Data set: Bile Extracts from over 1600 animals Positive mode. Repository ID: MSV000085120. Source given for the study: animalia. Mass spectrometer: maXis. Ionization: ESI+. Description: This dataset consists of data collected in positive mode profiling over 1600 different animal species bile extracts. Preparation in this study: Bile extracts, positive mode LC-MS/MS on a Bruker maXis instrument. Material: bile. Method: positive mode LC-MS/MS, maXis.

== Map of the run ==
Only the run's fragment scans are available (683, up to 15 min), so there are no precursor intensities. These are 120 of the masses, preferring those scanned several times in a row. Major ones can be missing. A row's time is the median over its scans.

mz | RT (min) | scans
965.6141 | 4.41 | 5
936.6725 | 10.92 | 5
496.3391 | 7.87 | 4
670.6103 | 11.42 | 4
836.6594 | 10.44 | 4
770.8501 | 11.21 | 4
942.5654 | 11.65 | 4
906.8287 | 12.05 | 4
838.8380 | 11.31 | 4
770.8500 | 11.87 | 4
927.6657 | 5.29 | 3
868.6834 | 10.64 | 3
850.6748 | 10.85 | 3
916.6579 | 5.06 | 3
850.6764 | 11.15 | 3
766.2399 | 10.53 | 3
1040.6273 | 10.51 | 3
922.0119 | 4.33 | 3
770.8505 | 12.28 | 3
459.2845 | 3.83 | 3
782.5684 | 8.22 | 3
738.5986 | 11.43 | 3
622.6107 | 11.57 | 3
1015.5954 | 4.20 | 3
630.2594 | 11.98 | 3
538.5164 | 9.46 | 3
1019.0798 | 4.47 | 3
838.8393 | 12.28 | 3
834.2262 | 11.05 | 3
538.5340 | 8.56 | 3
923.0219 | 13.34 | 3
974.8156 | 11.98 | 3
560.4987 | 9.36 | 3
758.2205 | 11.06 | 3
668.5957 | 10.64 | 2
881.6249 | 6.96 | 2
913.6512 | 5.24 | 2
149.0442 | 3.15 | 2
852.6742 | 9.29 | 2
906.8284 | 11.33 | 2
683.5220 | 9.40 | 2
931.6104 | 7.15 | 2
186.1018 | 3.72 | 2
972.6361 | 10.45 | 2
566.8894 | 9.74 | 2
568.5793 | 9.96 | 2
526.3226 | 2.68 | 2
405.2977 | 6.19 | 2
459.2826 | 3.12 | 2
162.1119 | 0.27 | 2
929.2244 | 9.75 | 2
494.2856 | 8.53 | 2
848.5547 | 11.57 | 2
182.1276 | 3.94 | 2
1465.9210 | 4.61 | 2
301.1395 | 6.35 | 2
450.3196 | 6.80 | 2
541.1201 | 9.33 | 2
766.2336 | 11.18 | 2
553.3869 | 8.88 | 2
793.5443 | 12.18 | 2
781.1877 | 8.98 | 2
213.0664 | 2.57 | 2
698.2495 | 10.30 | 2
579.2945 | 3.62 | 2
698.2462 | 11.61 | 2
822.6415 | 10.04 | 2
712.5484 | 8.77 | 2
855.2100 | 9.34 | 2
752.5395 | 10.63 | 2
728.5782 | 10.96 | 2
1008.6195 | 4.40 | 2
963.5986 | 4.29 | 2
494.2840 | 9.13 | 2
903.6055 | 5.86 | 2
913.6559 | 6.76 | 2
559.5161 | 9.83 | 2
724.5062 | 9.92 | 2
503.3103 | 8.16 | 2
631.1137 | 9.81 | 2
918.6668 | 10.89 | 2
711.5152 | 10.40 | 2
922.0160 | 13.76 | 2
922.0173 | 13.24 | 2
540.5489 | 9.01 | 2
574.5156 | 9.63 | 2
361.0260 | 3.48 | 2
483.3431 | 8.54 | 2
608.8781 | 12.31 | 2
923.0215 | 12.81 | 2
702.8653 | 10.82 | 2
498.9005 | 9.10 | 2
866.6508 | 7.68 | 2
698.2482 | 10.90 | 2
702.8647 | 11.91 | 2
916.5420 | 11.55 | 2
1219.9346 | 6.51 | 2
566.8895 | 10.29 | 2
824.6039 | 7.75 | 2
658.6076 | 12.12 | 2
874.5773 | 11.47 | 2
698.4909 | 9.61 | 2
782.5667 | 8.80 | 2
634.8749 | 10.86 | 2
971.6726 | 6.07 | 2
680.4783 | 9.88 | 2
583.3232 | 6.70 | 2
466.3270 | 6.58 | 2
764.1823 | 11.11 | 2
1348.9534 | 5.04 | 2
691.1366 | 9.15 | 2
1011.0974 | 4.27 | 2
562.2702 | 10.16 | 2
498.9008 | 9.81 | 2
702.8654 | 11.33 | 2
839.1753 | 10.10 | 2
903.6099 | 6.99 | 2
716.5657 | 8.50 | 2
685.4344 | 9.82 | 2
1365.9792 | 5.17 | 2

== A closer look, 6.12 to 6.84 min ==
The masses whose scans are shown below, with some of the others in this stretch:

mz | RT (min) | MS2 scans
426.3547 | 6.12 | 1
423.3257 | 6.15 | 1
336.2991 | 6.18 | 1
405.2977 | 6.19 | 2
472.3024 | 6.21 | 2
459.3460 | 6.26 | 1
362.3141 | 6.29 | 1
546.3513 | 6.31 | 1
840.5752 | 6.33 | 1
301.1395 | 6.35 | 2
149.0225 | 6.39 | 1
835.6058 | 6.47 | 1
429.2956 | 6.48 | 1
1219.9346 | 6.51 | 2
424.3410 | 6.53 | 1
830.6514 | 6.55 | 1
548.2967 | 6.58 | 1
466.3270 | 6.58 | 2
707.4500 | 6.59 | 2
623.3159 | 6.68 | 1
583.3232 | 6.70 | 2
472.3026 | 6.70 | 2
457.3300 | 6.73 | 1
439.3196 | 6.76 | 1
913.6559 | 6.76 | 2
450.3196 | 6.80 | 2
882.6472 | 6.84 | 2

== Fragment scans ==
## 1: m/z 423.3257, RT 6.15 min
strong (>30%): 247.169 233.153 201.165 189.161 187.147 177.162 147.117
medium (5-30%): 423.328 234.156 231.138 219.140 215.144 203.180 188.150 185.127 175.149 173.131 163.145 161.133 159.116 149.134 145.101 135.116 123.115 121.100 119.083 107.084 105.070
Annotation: Composition C29H43O2+; not identified further. Confidence 0.94.
Assigned peaks: 105.070 C8H9+; 107.084 C8H11+; 121.100 C9H13+; 123.115 C9H15+; 135.116 C10H15+; 145.101 C11H13+; 147.117 C11H15+; 159.116 C12H15+; 161.133 C12H17+; 173.131 C13H17+; 175.149 C13H19+; 177.162 C13H21+; 187.147 C14H19+; 189.161 C14H21+; 201.165 C15H21+; 203.180 C15H23+; 215.144 C15H19O+; 231.138 C15H19O2+; 233.153 C15H21O2+; 247.169 C16H23O2+; 423.328 C29H43O2+ (precursor)

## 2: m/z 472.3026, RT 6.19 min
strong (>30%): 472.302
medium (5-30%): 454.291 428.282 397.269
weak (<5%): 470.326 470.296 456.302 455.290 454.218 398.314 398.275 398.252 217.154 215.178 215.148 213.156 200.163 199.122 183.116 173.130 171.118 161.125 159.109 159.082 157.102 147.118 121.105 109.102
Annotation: [M+Na]+ of C26H43NO5, probably Glycoursodeoxycholic acid, CC(CCC(=O)NCC(=O)O)C1CCC2C3C(O)CC4CC(O)CCC4(C)C3CCC12C. Confidence 0.76. Likely class: Steroids and steroid derivatives. This ion alone may not settle the call.
Assigned peaks: 109.102 C8H13+; 157.102 C12H13+; 171.118 C13H15+; 183.116 C14H15+; 200.163 C11H22NO2+; 217.154 C13H22NaO+; 397.269 C24H38NaO3+ (C2H5NO2 lost); 454.291 C26H41NNaO4+ (H2O lost); 472.302 C26H43NNaO5+ (precursor)

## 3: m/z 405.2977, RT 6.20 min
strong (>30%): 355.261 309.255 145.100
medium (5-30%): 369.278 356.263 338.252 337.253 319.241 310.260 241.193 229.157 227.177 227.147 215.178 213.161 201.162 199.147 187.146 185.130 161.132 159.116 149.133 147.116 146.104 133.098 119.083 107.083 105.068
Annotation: C25H40O4, seen as [M+H]+. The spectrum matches methyl (3alpha)-3-hydroxy-12-oxocholan-24-oate, COC(=O)CCC(C)C1CCC2C3CCC4CC(O)CCC4(C)C3CC(=O)C12C (MSI level 2).
Assigned peaks: 105.068 C8H9+; 145.100 C11H13+; 147.116 C11H15+; 149.133 C11H17+; 159.116 C12H15+; 161.132 C12H17+; 187.146 C14H19+; 199.147 C15H19+; 201.162 C15H21+; 213.161 C16H21+; 215.178 C16H23+; 227.177 C17H23+; 229.157 C16H21O+; 241.193 C18H25+; 309.255 C23H33+; 319.241 C24H31+; 337.253 C24H33O+; 355.261 C24H35O2+; 369.278 C25H37O2+ (2 H2O lost)

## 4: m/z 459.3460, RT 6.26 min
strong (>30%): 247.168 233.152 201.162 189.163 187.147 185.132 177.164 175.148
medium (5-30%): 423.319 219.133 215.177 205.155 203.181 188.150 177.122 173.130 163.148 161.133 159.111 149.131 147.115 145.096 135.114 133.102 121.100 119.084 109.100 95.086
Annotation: Ion C29H47O4+, likely [M+H]+ of C29H46O4; structure open. Confidence 0.98.
Assigned peaks: 95.086 C7H11+; 109.100 C8H13+; 119.084 C9H11+; 121.100 C9H13+; 133.102 C10H13+; 147.115 C11H15+; 149.131 C11H17+; 161.133 C12H17+; 163.148 C12H19+; 175.148 C13H19+; 177.164 C13H21+; 185.132 C14H17+; 187.147 C14H19+; 189.163 C14H21+; 201.162 C15H21+; 203.181 C15H23+; 215.177 C16H23+; 233.152 C15H21O2+; 247.168 C16H23O2+

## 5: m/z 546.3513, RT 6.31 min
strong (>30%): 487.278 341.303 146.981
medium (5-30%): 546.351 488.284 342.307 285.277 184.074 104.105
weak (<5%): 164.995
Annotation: Probably LPC 18:0, C26H54NO7P, as [M+Na]+. Confidence 0.77.
Assigned peaks: 104.105 C5H14NO+; 146.981 C2H5NaO4P+; 285.277 C18H37O2+; 341.303 C21H41O3+; 487.278 C23H45NaO7P+ (C3H9N lost); 546.351 C26H54NNaO7P+ (precursor)

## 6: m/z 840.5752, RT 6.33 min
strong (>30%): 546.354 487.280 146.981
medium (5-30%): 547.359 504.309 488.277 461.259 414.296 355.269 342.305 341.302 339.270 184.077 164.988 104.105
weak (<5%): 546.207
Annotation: Ion formula probably C42H82NO15+. A better scan would help confirm this.

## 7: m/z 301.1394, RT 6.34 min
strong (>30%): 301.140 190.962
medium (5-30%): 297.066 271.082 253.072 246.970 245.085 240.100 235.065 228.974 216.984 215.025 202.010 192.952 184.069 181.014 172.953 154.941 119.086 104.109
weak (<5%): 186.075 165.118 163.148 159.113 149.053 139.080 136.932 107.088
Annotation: Ion formula probably C16H22NaO4+. A better scan would help confirm this.

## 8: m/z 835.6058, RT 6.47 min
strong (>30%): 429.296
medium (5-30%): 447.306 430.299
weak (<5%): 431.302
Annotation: Ion formula probably C50H84NaO8+. Confidence 0.69.

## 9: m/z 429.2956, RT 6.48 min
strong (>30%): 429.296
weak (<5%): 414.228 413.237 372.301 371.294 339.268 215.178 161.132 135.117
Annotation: Ion formula probably C27H41O4+. A better scan would help confirm this. Confidence 0.68.
Assigned peaks: 135.117 C10H15+; 161.132 C12H17+; 215.178 C16H23+; 339.268 C24H35O+ (C3H6O3 lost); 371.294 C25H39O2+ (C2H2O2 lost); 429.296 C27H41O4+ (precursor)

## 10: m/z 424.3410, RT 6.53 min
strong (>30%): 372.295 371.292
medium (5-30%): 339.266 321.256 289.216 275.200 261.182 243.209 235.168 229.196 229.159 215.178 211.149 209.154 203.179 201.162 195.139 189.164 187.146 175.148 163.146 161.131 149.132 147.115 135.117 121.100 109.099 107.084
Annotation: Ion formula probably C25H46NO4+. This ion alone may not settle the call. Confidence 0.68.
Assigned peaks: 107.084 C8H11+; 121.100 C9H13+; 135.117 C10H15+; 147.115 C11H15+; 149.132 C11H17+; 161.131 C12H17+; 163.146 C12H19+; 175.148 C13H19+; 187.146 C14H19+; 189.164 C14H21+; 195.139 C12H19O2+; 201.162 C15H21+; 203.179 C15H23+; 209.154 C13H21O2+; 211.149 C16H19+; 215.178 C16H23+; 229.159 C16H21O+; 229.196 C17H25+; 235.168 C15H23O2+; 321.256 C24H33+; 339.266 C24H35O+; 371.292 C25H39O2+ (2 H2O + NH3 lost)

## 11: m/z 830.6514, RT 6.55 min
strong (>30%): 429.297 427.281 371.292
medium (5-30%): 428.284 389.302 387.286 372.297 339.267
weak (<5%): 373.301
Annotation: Tentatively Methyl Deoxycholate, COC(=O)CCC(C)C1CCC2C3CCC4CC(O)CCC4(C)C3CC(O)C12C or a related isomer (C25H42O4, [2M+NH4]+). This ion alone may not settle the call. Confidence 0.52.
Assigned peaks: 339.267 C24H35O+; 371.292 C25H39O2+; 387.286 C25H39O3+; 389.302 C25H41O3+; 427.281 C27H39O4+; 429.297 C27H41O4+

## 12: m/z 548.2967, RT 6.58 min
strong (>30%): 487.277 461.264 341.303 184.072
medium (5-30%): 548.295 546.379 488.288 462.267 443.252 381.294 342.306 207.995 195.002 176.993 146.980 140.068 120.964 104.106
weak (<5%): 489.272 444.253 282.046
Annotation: Composition C24H48NNaO9P+; not identified further. Confidence 1.00.
Assigned peaks: 104.106 C5H14NO+; 140.068 C5H11NNaO2+; 146.980 C2H5NaO4P+; 195.002 C3H9NaO6P+; 341.303 C21H41O3+; 381.294 C21H42NaO4+; 487.277 C23H45NaO7P+ (CH3NO2 lost); 548.295 C24H48NNaO9P+ (precursor)

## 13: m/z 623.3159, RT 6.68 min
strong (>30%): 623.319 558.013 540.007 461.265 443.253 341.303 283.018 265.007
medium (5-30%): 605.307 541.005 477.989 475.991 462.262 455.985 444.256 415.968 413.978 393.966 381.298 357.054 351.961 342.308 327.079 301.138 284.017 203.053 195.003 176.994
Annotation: A weak lead: LPI 18:0, C27H53O12P, [M+Na]+. Confidence 0.59.
Assigned peaks: 341.303 C21H41O3+; 443.253 C21H41NaO6P+; 605.307 C27H51NaO11P+ (H2O lost); 623.319 C27H53NaO12P+ (precursor)

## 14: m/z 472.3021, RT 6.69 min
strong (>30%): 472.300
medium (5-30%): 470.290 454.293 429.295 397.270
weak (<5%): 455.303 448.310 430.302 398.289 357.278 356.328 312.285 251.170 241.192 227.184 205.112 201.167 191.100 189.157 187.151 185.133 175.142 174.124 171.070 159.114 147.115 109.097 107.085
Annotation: Tentatively glycodeoxycholic acid, CC(CCC(=O)NCC(=O)O)C1CCC2C3CCC4CC(O)CCC4(C)C3CC(O)C12C or a related isomer (C26H43NO5, [M+Na]+). Confidence 0.57. Likely class: Steroids and steroid derivatives.
Ranked candidates for C26H43NO5 [M+Na]+: glycodeoxycholic acid, CC(CCC(=O)NCC(=O)O)C1CCC2C3CCC4CC(O)CCC4(C)C3CC(O)C12C (11%); Glycohyodeoxycholic acid, CC(CCC(=O)NCC(=O)O)C1CCC2C3CC(O)C4CC(O)CCC4(C)C3CCC12C (4%); CC(CCC(=O)O)C1CCC2C3CCC4CC(OC(=O)CN)CCC4(C)C3CC(O)C12C (3%); something else (82%)
Assigned peaks: 107.085 C8H11+; 174.124 C10H17NNa+; 185.133 C14H17+; 397.270 C24H38NaO3+ (C2H5NO2 lost); 429.295 C25H42NaO4+ (HNCO lost); 454.293 C26H41NNaO4+ (H2O lost); 472.300 C26H43NNaO5+ (precursor)

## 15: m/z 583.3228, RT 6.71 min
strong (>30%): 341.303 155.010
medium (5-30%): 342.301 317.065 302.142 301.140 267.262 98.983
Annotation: Probably LPI 18:0, C27H53O12P, as [M+H-H2O]+. Confidence 0.74.
Assigned peaks: 98.983 H4O4P+; 155.010 C3H8O5P+; 341.303 C21H41O3+

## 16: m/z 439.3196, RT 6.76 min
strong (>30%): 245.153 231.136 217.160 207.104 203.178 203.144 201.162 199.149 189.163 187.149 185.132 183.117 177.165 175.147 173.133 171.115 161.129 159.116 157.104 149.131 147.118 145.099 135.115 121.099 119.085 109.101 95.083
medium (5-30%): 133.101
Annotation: Composition C29H43O3+; not identified further. Confidence 0.97.
Assigned peaks: 109.101 C8H13+; 119.085 C9H11+; 121.099 C9H13+; 133.101 C10H13+; 135.115 C10H15+; 145.099 C11H13+; 149.131 C11H17+; 159.116 C12H15+; 171.115 C13H15+; 173.133 C13H17+; 175.147 C13H19+; 177.165 C13H21+; 183.117 C14H15+; 185.132 C14H17+; 187.149 C14H19+; 189.163 C14H21+; 199.149 C15H19+; 201.162 C15H21+; 203.144 C14H19O+; 203.178 C15H23+; 217.160 C15H21O+; 231.136 C15H19O2+; 245.153 C16H21O2+

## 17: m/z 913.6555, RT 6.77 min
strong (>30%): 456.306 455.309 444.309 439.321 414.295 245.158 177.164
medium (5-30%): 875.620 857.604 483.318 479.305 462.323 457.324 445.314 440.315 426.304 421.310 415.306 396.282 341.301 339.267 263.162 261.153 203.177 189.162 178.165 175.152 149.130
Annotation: Ion formula probably C58H89O8+. A better scan would help confirm this. Confidence 0.85.
Assigned peaks: 177.164 C13H21+; 189.162 C14H21+; 203.177 C15H23+; 263.162 C16H23O3+; 339.267 C24H35O+; 341.301 C21H41O3+; 415.306 C23H43O6+; 421.310 C29H41O2+

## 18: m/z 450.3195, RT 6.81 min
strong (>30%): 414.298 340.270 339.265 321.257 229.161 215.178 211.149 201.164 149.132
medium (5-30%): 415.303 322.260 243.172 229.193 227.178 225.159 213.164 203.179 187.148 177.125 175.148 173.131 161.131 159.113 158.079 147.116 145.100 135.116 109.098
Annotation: [M+H]+ of C26H43NO5, probably Glycoursodeoxycholic acid, CC(CCC(=O)NCC(=O)O)C1CCC2C3C(O)CC4CC(O)CCC4(C)C3CCC12C. Confidence 0.82.
Ranked candidates for C26H43NO5 [M+H]+: Glycoursodeoxycholic acid, CC(CCC(=O)NCC(=O)O)C1CCC2C3C(O)CC4CC(O)CCC4(C)C3CCC12C (82%); glycodeoxycholic acid, CC(CCC(=O)NCC(=O)O)C1CCC2C3CCC4CC(O)CCC4(C)C3CC(O)C12C (3%); something else (15%)
Assigned peaks: 135.116 C10H15+; 145.100 C11H13+; 147.116 C11H15+; 149.132 C11H17+; 158.079 C7H12NO3+; 161.131 C12H17+; 173.131 C13H17+; 175.148 C13H19+; 187.148 C14H19+; 201.164 C15H21+; 203.179 C15H23+; 211.149 C16H19+; 213.164 C16H21+; 215.178 C16H23+; 227.178 C17H23+; 229.193 C17H25+; 243.172 C17H23O+; 321.257 C24H33+; 339.265 C24H35O+; 414.298 C26H40NO3+ (2 H2O lost)

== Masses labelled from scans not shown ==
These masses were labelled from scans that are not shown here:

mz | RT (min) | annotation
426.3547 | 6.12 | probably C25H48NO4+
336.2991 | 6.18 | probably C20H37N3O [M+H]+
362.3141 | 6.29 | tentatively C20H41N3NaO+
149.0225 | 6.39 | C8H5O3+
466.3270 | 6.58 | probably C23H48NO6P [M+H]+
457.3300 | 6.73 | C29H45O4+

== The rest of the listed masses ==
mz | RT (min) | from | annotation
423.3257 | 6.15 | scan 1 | C29H43O2+
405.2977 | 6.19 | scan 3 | putatively methyl (3alpha)-3-hydroxy-12-oxocholan-24-oate, C25H40O4 [M+H]+
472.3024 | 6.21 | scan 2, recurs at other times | likely Glycoursodeoxycholic acid, C26H43NO5 [M+Na]+ (perhaps background, or a peak's tail)
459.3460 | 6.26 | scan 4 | probably C29H46O4 [M+H]+
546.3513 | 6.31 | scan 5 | likely LPC 18:0, C26H54NO7P [M+Na]+
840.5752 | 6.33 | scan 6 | tentatively C42H82NO15+
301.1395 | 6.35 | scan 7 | tentatively C16H22NaO4+
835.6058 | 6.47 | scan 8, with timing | probably [2M+Na]+ of the molecule that gives 830.6514 (tentatively Methyl Deoxycholate or an isomer)
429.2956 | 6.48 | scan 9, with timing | tentatively C27H41O4+, though it may just be [M+Na]+ of the molecule that gives 830.6514 (tentatively Methyl Deoxycholate or an isomer)
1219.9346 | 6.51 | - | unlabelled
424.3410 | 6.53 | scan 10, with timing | probably [M+NH4]+ of the molecule that gives 830.6514 (tentatively Methyl Deoxycholate or an isomer)
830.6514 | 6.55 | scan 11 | tentatively Methyl Deoxycholate or an isomer, C25H42O4 [2M+NH4]+
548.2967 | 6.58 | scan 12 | C24H48NNaO9P+
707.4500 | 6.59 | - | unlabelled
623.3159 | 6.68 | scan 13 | tentatively LPI 18:0, C27H53O12P [M+Na]+
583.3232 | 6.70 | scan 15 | likely LPI 18:0, C27H53O12P [M+H-H2O]+
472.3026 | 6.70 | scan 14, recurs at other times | tentatively glycodeoxycholic acid or an isomer, C26H43NO5 [M+Na]+ (perhaps background, or a peak's tail)
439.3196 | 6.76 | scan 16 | C29H43O3+
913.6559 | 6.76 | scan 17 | tentatively C58H89O8+
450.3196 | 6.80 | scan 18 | likely Glycoursodeoxycholic acid, C26H43NO5 [M+H]+
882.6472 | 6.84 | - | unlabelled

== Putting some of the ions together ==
- At 6.55 min, 3 masses probably come from one molecule, tentatively Methyl Deoxycholate or an isomer (C25H42O4): 830.6514 [2M+NH4]+, 424.3410 [M+NH4]+ and 835.6058 [2M+Na]+.